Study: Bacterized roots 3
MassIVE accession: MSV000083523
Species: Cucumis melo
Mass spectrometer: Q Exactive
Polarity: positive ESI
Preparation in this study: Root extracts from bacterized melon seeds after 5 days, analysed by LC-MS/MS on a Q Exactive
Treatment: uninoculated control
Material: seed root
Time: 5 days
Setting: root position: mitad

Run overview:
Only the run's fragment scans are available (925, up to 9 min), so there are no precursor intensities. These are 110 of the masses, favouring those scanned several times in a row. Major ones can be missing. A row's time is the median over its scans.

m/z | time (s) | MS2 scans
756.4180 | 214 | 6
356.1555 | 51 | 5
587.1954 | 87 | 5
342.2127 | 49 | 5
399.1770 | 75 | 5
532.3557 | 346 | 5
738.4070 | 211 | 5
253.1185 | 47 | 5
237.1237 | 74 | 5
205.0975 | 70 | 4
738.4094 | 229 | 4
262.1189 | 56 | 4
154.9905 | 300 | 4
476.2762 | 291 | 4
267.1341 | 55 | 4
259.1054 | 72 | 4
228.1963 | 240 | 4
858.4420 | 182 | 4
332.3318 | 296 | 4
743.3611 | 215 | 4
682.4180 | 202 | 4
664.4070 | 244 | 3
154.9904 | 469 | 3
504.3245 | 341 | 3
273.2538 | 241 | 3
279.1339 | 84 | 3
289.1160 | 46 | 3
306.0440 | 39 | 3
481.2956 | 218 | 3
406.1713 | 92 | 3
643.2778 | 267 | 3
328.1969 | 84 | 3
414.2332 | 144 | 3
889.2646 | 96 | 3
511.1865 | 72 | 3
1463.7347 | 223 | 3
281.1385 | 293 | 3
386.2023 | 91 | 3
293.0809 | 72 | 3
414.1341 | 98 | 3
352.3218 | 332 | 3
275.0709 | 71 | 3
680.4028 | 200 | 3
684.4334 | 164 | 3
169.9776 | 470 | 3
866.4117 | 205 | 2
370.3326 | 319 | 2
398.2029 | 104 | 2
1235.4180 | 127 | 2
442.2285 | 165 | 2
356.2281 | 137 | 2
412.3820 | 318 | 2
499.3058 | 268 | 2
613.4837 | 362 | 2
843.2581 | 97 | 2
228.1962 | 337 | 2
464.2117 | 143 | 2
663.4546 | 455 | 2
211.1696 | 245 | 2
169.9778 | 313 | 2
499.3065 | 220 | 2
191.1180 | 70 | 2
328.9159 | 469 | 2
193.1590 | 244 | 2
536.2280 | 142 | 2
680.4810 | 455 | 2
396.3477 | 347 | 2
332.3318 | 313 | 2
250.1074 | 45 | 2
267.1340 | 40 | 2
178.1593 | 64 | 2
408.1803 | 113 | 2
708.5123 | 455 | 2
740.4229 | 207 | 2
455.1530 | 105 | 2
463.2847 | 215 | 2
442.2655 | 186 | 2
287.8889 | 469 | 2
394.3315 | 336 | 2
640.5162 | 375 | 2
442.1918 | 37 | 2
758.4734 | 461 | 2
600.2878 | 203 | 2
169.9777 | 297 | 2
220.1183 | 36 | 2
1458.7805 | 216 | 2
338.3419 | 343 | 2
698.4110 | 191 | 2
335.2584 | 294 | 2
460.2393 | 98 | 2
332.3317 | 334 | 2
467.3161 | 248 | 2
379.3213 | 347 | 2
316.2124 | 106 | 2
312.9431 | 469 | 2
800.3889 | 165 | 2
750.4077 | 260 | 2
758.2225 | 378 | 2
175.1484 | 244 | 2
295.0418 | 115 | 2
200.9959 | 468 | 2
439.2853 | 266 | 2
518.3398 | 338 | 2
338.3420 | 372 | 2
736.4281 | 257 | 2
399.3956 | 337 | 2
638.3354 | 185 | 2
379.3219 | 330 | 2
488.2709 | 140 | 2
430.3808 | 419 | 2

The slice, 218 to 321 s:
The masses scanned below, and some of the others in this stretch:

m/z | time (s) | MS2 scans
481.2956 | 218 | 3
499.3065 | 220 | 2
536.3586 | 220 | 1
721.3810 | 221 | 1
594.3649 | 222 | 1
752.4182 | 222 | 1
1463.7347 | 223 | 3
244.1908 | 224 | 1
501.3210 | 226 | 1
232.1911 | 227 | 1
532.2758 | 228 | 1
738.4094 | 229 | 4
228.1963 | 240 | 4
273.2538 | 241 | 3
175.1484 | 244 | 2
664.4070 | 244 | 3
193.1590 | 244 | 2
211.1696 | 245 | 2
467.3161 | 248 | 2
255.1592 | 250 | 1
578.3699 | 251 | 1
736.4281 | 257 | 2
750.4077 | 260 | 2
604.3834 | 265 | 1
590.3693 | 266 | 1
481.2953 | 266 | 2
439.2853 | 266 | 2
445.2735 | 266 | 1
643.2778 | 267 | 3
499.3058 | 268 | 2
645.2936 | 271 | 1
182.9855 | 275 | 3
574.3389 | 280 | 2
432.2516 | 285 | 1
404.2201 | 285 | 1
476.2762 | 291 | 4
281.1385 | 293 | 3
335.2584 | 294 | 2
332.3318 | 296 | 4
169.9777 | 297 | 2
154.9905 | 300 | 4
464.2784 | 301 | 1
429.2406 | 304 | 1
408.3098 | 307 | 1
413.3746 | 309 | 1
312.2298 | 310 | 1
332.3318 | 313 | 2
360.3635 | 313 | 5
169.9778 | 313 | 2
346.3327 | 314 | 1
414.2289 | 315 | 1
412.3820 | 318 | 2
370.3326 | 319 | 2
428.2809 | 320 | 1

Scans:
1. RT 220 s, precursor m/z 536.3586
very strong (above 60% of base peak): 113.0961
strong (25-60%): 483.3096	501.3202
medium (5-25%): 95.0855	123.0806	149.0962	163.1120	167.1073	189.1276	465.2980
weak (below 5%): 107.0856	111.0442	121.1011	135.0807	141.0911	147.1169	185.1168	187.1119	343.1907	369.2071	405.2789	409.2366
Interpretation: [M+NH4]+ of C30H46O7; best candidate, uncertain: Cucurbitacin R, CC(C)(O)CCC(=O)C(C)(O)C1C(O)CC2(C)C3CC=C4C(CC(O)C(=O)C4(C)C)C3(C)C(=O)CC12C. Estimated probability 0.56. Class: Steroids and steroid derivatives.
Fragment ions:
- 501.3202 C30H45O6+ (loss of H2O + NH3)
- 483.3096 C30H43O5+ (loss of 2 H2O + NH3)
- 405.2789 C28H37O2+
- 189.1276 C13H17O+
- 167.1073 C10H15O2+
- 163.1120 C11H15O+
- 149.0962 C10H13O+
- 123.0806 C8H11O+
- 121.1011 C9H13+
- 113.0961 C7H13O+
- 107.0856 C8H11+
- 95.0855 C7H11+
Chance of each structure for C30H46O7 [M+NH4]+:
- Cucurbitacin R, CC(C)(O)CCC(=O)C(C)(O)C1C(O)CC2(C)C3CC=C4C(CC(O)C(=O)C4(C)C)C3(C)C(=O)CC12C, p=0.56
- other, p=0.44

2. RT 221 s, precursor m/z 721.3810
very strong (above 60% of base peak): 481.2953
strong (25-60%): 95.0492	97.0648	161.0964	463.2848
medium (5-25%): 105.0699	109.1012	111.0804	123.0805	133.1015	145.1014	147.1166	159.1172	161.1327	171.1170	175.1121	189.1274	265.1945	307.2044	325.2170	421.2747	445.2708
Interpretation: C38H56O13, seen as [M+H]+. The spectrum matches Cucurbitacin B 2-O-beta-D-glucoside, CC1(C)C(=O)C(OC2OC(CO)C(O)C(O)C2O)CC2C1=CCC1C2(C)C(=O)CC2(C)C(C(C)(O)C(=O)C=CC(C)(C)OC(C)=O)C(O)CC12C (MSI level 2). Stereochemistry is not determined.
Fragment ions:
- 481.2953 C30H41O5+
- 463.2848 C30H39O4+
- 421.2747 C28H37O3+
- 325.2170 C22H29O2+
- 307.2044 C22H27O+
- 265.1945 C20H25+
- 189.1274 C13H17O+
- 175.1121 C12H15O+
- 171.1170 C13H15+
- 161.1327 C12H17+
- 161.0964 C11H13O+
- 159.1172 C12H15+
- 147.1166 C11H15+
- 145.1014 C11H13+
- 133.1015 C10H13+
- 123.0805 C8H11O+
- 111.0804 C7H11O+
- 109.1012 C8H13+
- 105.0699 C8H9+
- 97.0648 C6H9O+
- 95.0492 C6H7O+

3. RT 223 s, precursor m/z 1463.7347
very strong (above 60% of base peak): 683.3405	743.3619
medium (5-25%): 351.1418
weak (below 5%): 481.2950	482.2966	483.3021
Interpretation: Comes out with scan 2, and together they fit one molecule, C38H56O13, as [M+H]+ there and [2M+Na]+ here. So this ion is probably C76H112NaO26+.

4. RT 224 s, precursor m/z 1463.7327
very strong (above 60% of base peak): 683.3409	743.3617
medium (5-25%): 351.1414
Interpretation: Comes out with scan 2, and together they fit one molecule, C38H56O13, as [M+H]+ there and [2M+Na]+ here. That would make the ion C76H112NaO26+.

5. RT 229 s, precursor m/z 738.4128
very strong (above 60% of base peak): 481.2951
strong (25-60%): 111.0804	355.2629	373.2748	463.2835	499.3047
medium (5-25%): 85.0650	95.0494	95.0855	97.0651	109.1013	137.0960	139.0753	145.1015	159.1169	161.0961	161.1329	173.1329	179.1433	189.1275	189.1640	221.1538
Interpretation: Fragments with one fitting formula: 173.1329 C13H17+, 161.1329 C12H17+, 159.1169 C12H15+, 145.1015 C11H13+, 111.0804 C7H11O+, 109.1013 C8H13+, 97.0651 C6H9O+, 95.0855 C7H11+, 95.0494 C6H7O+, 85.0650 C5H9O+.

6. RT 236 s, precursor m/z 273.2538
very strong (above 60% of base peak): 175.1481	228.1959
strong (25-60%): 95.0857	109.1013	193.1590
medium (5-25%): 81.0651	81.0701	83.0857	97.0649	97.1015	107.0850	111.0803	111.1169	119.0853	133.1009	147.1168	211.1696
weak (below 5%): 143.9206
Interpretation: Precursor loses C2H7N to 228.1959. Formula candidates: C15H33N2O2+, score 0.61. If right, neutral C15H32N2O2, [M+H]+. Under C15H33N2O2+: assigned ions: 228.1959 C13H26NO2+, 147.1168 C11H15+, 133.1009 C10H13+, 119.0853 C9H11+, 111.1169 C8H15+, 111.0803 C7H11O+, 109.1013 C8H13+, 107.0850 C8H11+, 97.1015 C7H13+, 97.0649 C6H9O+, 95.0857 C7H11+, 83.0857 C6H11+, 81.0701 C6H9+.

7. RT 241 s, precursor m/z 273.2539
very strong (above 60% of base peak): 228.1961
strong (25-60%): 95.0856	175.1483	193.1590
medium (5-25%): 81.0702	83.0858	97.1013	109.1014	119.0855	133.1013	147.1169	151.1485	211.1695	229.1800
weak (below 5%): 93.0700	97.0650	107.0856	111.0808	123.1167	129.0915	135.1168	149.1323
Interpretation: Precursor loses C2H7N to 228.1961. Fragments with one fitting formula: 151.1485 C11H19+, 109.1014 C8H13+, 97.1013 C7H13+, 95.0856 C7H11+, 83.0858 C6H11+, 81.0702 C6H9+. Formula candidates: C15H33N2O2+, score 0.08.

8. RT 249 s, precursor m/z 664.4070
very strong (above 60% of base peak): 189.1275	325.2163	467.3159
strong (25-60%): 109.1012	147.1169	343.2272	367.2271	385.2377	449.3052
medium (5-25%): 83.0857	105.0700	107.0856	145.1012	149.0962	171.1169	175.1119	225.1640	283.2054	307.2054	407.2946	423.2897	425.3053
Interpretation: Likely formula C36H54O10 ([M+NH4]+, ion C36H58NO10+). Estimated probability 0.90. Class: Steroids and steroid derivatives.
Fragment ions:
- 467.3159 C30H43O4+ (loss of C6H15NO6)
- 425.3053 C28H41O3+
- 423.2897 C28H39O3+
- 407.2946 C28H39O2+
- 385.2377 C24H33O4+
- 367.2271 C24H31O3+
- 343.2272 C22H31O3+
- 325.2163 C22H29O2+
- 307.2054 C22H27O+
- 283.2054 C20H27O+
- 225.1640 C17H21+
- 189.1275 C13H17O+
- 175.1119 C12H15O+
- 171.1169 C13H15+
- 149.0962 C10H13O+
- 147.1169 C11H15+
- 145.1012 C11H13+
- 109.1012 C8H13+
- 107.0856 C8H11+
- 105.0700 C8H9+
- 83.0857 C6H11+
Chance of each structure for C36H54O10 [M+NH4]+:
- CC(C)=CC1CC(C)(O)C2C(CC3(C)C4CC=C5C(CC(OC6OC(CO)C(O)C(O)C6O)C(=O)C5(C)C)C4(C)C(=O)CC23C)O1 (in silico), p=0.12
- other, p=0.88

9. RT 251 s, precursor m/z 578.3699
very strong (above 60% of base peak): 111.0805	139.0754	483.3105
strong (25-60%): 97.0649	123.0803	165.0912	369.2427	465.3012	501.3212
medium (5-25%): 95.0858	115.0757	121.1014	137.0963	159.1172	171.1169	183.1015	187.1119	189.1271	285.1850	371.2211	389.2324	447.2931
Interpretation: Likely formula C32H48O8 ([M+NH4]+, ion C32H52NO8+). Estimated probability 0.95.
Fragment ions:
- 501.3212 C30H45O6+ (loss of C2H7NO2)
- 483.3105 C30H43O5+
- 465.3012 C30H41O4+
- 389.2324 C23H33O5+ (loss of C9H19NO3)
- 371.2211 C23H31O4+
- 369.2427 C24H33O3+
- 285.1850 C19H25O2+
- 189.1271 C13H17O+
- 187.1119 C13H15O+
- 183.1015 C10H15O3+
- 171.1169 C13H15+
- 165.0912 C10H13O2+
- 159.1172 C12H15+
- 139.0754 C8H11O2+
- 137.0963 C9H13O+
- 123.0803 C8H11O+
- 121.1014 C9H13+
- 115.0757 C6H11O2+
- 111.0805 C7H11O+
- 97.0649 C6H9O+
- 95.0858 C7H11+
Chance of each structure for C32H48O8 [M+NH4]+:
- Cucurbitacin c, CC(=O)OC(C)(C)C=CC(=O)C(C)(O)C1C(O)CC2(C)C3CC=C4C(CCC(O)C4(C)C)C3(CO)C(=O)CC12C, p=0.27
- Cucurbitacin q1, CC(=O)OC(C)(C)C=CC(=O)C(C)(O)C1C(O)CC2(C)C3CC=C4C(CC(O)C(O)C4(C)C)C3(C)C(=O)CC12C, p=0.25
- CC(=O)OC(C)(C)C=CC(=O)C(C)(O)C1C(O)CC2(C)C3CC=C(C(C)C)C(CC(=O)CO)C3(C)C(=O)CC12C, p=0.03
- other, p=0.45

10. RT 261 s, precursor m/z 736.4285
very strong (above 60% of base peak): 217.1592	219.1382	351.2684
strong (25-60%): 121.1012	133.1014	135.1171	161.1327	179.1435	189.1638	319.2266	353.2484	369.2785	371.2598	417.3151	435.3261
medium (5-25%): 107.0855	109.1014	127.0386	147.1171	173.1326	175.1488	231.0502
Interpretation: Likely formula C39H58O12 ([M+NH4]+, ion C39H62NO12+). This scan alone may not settle the call. Estimated probability 0.80.
Fragment ions:
- 435.3261 C30H43O2+
- 417.3151 C30H41O+
- 371.2598 C24H35O3+
- 369.2785 C25H37O2+
- 353.2484 C24H33O2+
- 351.2684 C25H35O+
- 319.2266 C20H31O3+
- 231.0502 C9H11O7+
- 219.1382 C14H19O2+
- 217.1592 C15H21O+
- 189.1638 C14H21+
- 179.1435 C12H19O+
- 175.1488 C13H19+
- 173.1326 C13H17+
- 161.1327 C12H17+
- 147.1171 C11H15+
- 135.1171 C10H15+
- 133.1014 C10H13+
- 127.0386 C6H7O3+
- 121.1012 C9H13+
- 109.1014 C8H13+
- 107.0855 C8H11+

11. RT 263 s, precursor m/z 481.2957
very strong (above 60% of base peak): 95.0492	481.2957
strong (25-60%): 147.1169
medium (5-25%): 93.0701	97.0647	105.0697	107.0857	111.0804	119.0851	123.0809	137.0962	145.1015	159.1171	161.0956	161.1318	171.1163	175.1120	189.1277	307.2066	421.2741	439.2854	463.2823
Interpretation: Likely Cucurbitacin D, CC(C)(O)C=CC(=O)C(C)(O)C1C(O)CC2(C)C3CC=C4C(CC(O)C(=O)C4(C)C)C3(C)C(=O)CC12C or a close isomer (C30H44O7, [M+H-2H2O]+). Estimated probability 0.74.
Fragment ions:
- 481.2957 C30H41O5+ precursor
- 439.2854 C28H39O4+ (loss of C2H2O)
- 421.2741 C28H37O3+ (loss of C2H4O2)
- 307.2066 C22H27O+ (loss of C8H14O4)
- 189.1277 C13H17O+
- 175.1120 C12H15O+
- 171.1163 C13H15+
- 161.1318 C12H17+
- 161.0956 C11H13O+
- 159.1171 C12H15+
- 147.1169 C11H15+
- 145.1015 C11H13+
- 137.0962 C9H13O+
- 123.0809 C8H11O+
- 119.0851 C9H11+
- 111.0804 C7H11O+
- 107.0857 C8H11+
- 105.0697 C8H9+
- 97.0647 C6H9O+
- 95.0492 C6H7O+
- 93.0701 C7H9+
Chance of each structure:
- Cucurbitacin D, CC(C)(O)C=CC(=O)C(C)(O)C1C(O)CC2(C)C3CC=C4C(CC(O)C(=O)C4(C)C)C3(C)C(=O)CC12C as [M+H-2H2O]+, p=0.18
- C=C(C)C=CC(=O)C(C)(O)C1C(O)CC2(C)C3CC=C4C(CC(O)C(=O)C4(C)C)C3(C)C(=O)CC12C as [M+H-H2O]+, p=0.13
- other, p=0.69

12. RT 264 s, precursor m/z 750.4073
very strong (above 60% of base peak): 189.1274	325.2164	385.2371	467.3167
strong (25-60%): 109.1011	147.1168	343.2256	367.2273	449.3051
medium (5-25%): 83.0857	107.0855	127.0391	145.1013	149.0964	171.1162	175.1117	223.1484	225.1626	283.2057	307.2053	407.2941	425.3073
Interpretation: Likely formula C39H56O13 ([M+NH4]+, ion C39H60NO13+). Estimated probability 0.78.
Fragment ions:
- 467.3167 C30H43O4+
- 449.3051 C30H41O3+
- 425.3073 C28H41O3+
- 407.2941 C28H39O2+
- 385.2371 C24H33O4+
- 367.2273 C24H31O3+
- 343.2256 C22H31O3+
- 325.2164 C22H29O2+
- 307.2053 C22H27O+
- 283.2057 C20H27O+
- 223.1484 C17H19+
- 189.1274 C13H17O+
- 175.1117 C12H15O+
- 171.1162 C13H15+
- 149.0964 C10H13O+
- 147.1168 C11H15+
- 145.1013 C11H13+
- 127.0391 C6H7O3+
- 109.1011 C8H13+
- 107.0855 C8H11+
- 83.0857 C6H11+
Chance of each structure for C39H56O13 [M+NH4]+:
- CC(C)=CC1CC(C)(O)C2C(CC3(C)C4CC=C5C(CC(OC6OC(COC(=O)CC(=O)O)C(O)C(O)C6O)C(=O)C5(C)C)C4(C)C(=O)CC23C)O1 (in silico), p=0.17
- other, p=0.83

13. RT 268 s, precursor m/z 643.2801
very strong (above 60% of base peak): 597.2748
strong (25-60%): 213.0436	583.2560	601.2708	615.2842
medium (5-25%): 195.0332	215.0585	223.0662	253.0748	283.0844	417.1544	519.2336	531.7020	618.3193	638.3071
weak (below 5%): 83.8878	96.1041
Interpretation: Precursor loses CO to 615.2842, C2H2O to 601.2708, CH2O2 to 597.2748.

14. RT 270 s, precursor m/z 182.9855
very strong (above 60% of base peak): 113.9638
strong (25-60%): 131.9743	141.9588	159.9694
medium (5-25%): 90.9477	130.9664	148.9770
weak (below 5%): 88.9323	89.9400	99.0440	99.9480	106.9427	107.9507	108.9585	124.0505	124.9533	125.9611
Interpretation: Likely inorganic or metal-containing ion. Estimated probability 0.80.

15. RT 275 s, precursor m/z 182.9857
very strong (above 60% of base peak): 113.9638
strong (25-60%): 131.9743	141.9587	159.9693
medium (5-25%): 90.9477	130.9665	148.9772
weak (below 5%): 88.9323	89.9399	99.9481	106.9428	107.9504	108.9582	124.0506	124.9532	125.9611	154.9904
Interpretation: Likely inorganic or metal-containing ion. Estimated probability 0.80.

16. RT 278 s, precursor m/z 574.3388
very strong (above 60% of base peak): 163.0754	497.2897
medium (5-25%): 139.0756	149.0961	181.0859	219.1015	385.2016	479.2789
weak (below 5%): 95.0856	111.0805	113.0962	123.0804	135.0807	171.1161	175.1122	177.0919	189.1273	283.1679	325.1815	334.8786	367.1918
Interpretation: [M+NH4]+ of C32H44O8, probably Cucurbitacin E, CC(=O)OC(C)(C)C=CC(=O)C(C)(O)C1C(O)CC2(C)C3CC=C4C(C=C(O)C(=O)C4(C)C)C3(C)C(=O)CC12C. Estimated probability 0.75.
Fragment ions:
- 497.2897 C30H41O6+ (loss of C2H7NO2)
- 479.2789 C30H39O5+
- 385.2016 C23H29O5+ (loss of C9H19NO3)
- 325.1815 C21H25O3+
- 219.1015 C13H15O3+
- 189.1273 C13H17O+
- 181.0859 C10H13O3+
- 163.0754 C10H11O2+
- 149.0961 C10H13O+
- 139.0756 C8H11O2+
- 113.0962 C7H13O+
- 111.0805 C7H11O+
Chance of each structure for C32H44O8 [M+NH4]+:
- Cucurbitacin E, CC(=O)OC(C)(C)C=CC(=O)C(C)(O)C1C(O)CC2(C)C3CC=C4C(C=C(O)C(=O)C4(C)C)C3(C)C(=O)CC12C, p=0.75
- other, p=0.25

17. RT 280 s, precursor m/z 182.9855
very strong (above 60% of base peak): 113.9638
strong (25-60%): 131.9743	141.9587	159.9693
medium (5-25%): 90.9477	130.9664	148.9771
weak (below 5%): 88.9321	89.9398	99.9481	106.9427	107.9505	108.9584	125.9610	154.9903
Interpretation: Likely inorganic or metal-containing ion. Estimated probability 0.80.

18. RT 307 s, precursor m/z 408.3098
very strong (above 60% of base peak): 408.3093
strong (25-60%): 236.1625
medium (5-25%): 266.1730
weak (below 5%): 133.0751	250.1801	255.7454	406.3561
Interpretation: Best ion formula, uncertain: C22H43NNaO4+. Another ion of the same compound would help confirm this. Estimated probability 0.90.
Fragment ions:
- 408.3093 C22H43NNaO4+ precursor
- 266.1730 C13H25NNaO3+ (loss of C9H18O)
- 236.1625 C12H23NNaO2+ (loss of C10H20O2)

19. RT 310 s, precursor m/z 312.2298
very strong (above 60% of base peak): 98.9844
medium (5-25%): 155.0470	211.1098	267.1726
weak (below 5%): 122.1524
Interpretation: Likely formula C14H31O4P ([M+NH4]+, ion C14H35NO4P+). Estimated probability 0.72.
Fragment ions:
- 267.1726 C12H28O4P+ (loss of C2H7N)
- 211.1098 C8H20O4P+ (loss of C6H15N)
- 155.0470 C4H12O4P+ (loss of C10H23N)
- 98.9844 H4O4P+
Chance of each structure for C14H31O4P [M+NH4]+:
- dibutyl hexyl phosphate, CCCCCCOP(=O)(OCCCC)OCCCC, p=0.11
- butyl ethyl octyl phosphate, CCCCCCCCOP(=O)(OCC)OCCCC, p=0.04
- other, p=0.85

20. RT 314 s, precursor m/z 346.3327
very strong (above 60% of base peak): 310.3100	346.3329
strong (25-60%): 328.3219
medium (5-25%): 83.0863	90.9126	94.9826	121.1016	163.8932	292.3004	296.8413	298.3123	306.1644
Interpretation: Likely formula C20H43NO3 ([M+H]+, ion C20H44NO3+). Estimated probability 0.95.
Fragment ions:
- 346.3329 C20H44NO3+ precursor
- 328.3219 C20H42NO2+ (loss of H2O)
- 310.3100 C20H40NO+ (loss of 2 H2O)
- 292.3004 C20H38N+ (loss of 3 H2O)
- 121.1016 C9H13+
- 83.0863 C6H11+

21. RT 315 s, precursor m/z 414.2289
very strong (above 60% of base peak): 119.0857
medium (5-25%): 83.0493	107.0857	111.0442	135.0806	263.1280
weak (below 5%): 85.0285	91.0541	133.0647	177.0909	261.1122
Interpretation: Likely formula C24H28O5 ([M+NH4]+, ion C24H32NO5+). Estimated probability 0.96.
Fragment ions:
- 263.1280 C15H19O4+ (loss of C9H13NO)
- 135.0806 C9H11O+
- 119.0857 C9H11+
- 111.0442 C6H7O2+
- 107.0857 C8H11+
- 83.0493 C5H7O+

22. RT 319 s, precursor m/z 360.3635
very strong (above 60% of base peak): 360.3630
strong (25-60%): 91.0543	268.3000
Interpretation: [M]+ of C25H46N; a weak lead is Cetalkonium, CCCCCCCCCCCCCCCC[N+](C)(C)Cc1ccccc1 or something close to it. Estimated probability 0.67.
Fragment ions:
- 360.3630 C25H46N+ precursor
- 268.3000 C18H38N+ (loss of C7H8)
- 91.0543 C7H7+

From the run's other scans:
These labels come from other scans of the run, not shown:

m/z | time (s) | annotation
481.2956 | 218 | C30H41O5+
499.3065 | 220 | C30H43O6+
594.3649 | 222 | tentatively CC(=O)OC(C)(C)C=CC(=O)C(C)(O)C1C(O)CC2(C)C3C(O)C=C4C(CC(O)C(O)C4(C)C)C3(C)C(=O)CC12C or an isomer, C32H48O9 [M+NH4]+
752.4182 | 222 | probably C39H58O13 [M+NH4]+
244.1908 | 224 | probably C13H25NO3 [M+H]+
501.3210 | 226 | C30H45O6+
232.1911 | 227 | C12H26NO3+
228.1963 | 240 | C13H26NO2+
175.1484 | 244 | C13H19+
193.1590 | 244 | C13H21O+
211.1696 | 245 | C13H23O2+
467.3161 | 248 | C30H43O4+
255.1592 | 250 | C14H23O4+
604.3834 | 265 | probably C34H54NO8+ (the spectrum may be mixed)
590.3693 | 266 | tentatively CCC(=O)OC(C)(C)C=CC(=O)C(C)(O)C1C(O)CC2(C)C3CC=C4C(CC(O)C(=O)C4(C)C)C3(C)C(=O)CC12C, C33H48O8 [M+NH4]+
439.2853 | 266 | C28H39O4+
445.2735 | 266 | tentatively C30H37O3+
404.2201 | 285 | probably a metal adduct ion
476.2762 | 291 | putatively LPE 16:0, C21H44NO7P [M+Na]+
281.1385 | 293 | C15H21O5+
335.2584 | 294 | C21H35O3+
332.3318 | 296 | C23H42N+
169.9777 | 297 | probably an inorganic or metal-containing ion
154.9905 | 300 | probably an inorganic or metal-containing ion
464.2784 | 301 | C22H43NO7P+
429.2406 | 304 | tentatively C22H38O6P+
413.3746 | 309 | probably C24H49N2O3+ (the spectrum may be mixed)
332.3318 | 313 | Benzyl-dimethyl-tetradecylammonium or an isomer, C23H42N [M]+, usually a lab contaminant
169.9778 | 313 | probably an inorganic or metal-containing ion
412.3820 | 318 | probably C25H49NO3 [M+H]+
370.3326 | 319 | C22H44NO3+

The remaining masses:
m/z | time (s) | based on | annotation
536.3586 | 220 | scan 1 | tentatively Cucurbitacin R, C30H46O7 [M+NH4]+
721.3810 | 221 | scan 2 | putatively Cucurbitacin B 2-O-beta-D-glucoside or an isomer, C38H56O13 [M+H]+
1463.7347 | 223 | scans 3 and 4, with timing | probably [2M+Na]+ of the molecule that gives 721.3810 (putatively Cucurbitacin B 2-O-beta-D-glucoside or an isomer)
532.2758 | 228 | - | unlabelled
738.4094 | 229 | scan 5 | unlabelled
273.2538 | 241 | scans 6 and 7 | unlabelled
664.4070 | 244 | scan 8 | probably C36H54O10 [M+NH4]+
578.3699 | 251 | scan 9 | probably C32H48O8 [M+NH4]+
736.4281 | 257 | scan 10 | probably C39H58O12 [M+NH4]+
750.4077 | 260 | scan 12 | probably C39H56O13 [M+NH4]+
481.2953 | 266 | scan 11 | likely Cucurbitacin D or an isomer, C30H44O7 [M+H-2H2O]+
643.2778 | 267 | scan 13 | unlabelled
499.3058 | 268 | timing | probably [M+H-H2O]+ of the molecule that gives 481.2953 (likely Cucurbitacin D or an isomer)
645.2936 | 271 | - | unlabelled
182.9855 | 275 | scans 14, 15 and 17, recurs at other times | probably an inorganic or metal-containing ion (perhaps background, or a peak's tail)
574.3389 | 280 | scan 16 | likely Cucurbitacin E, C32H44O8 [M+NH4]+
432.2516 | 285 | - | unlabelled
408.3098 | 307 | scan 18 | tentatively C22H43NNaO4+
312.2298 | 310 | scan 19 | probably C14H31O4P [M+NH4]+
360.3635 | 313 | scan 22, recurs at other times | tentatively Cetalkonium or an isomer, C25H46N [M]+, usually a lab contaminant (perhaps background, or a peak's tail)
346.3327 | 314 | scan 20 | probably C20H43NO3 [M+H]+
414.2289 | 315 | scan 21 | probably C24H28O5 [M+NH4]+
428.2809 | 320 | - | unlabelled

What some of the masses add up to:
- At 221 s, 2 masses probably come from one molecule, putatively Cucurbitacin B 2-O-beta-D-glucoside or an isomer (C38H56O13): 721.3810 [M+H]+ and 1463.7347 [2M+Na]+.
- At 266 s, 2 masses probably come from one molecule, likely Cucurbitacin D or an isomer (C30H44O7): 481.2953 [M+H-2H2O]+ and 499.3058 [M+H-H2O]+.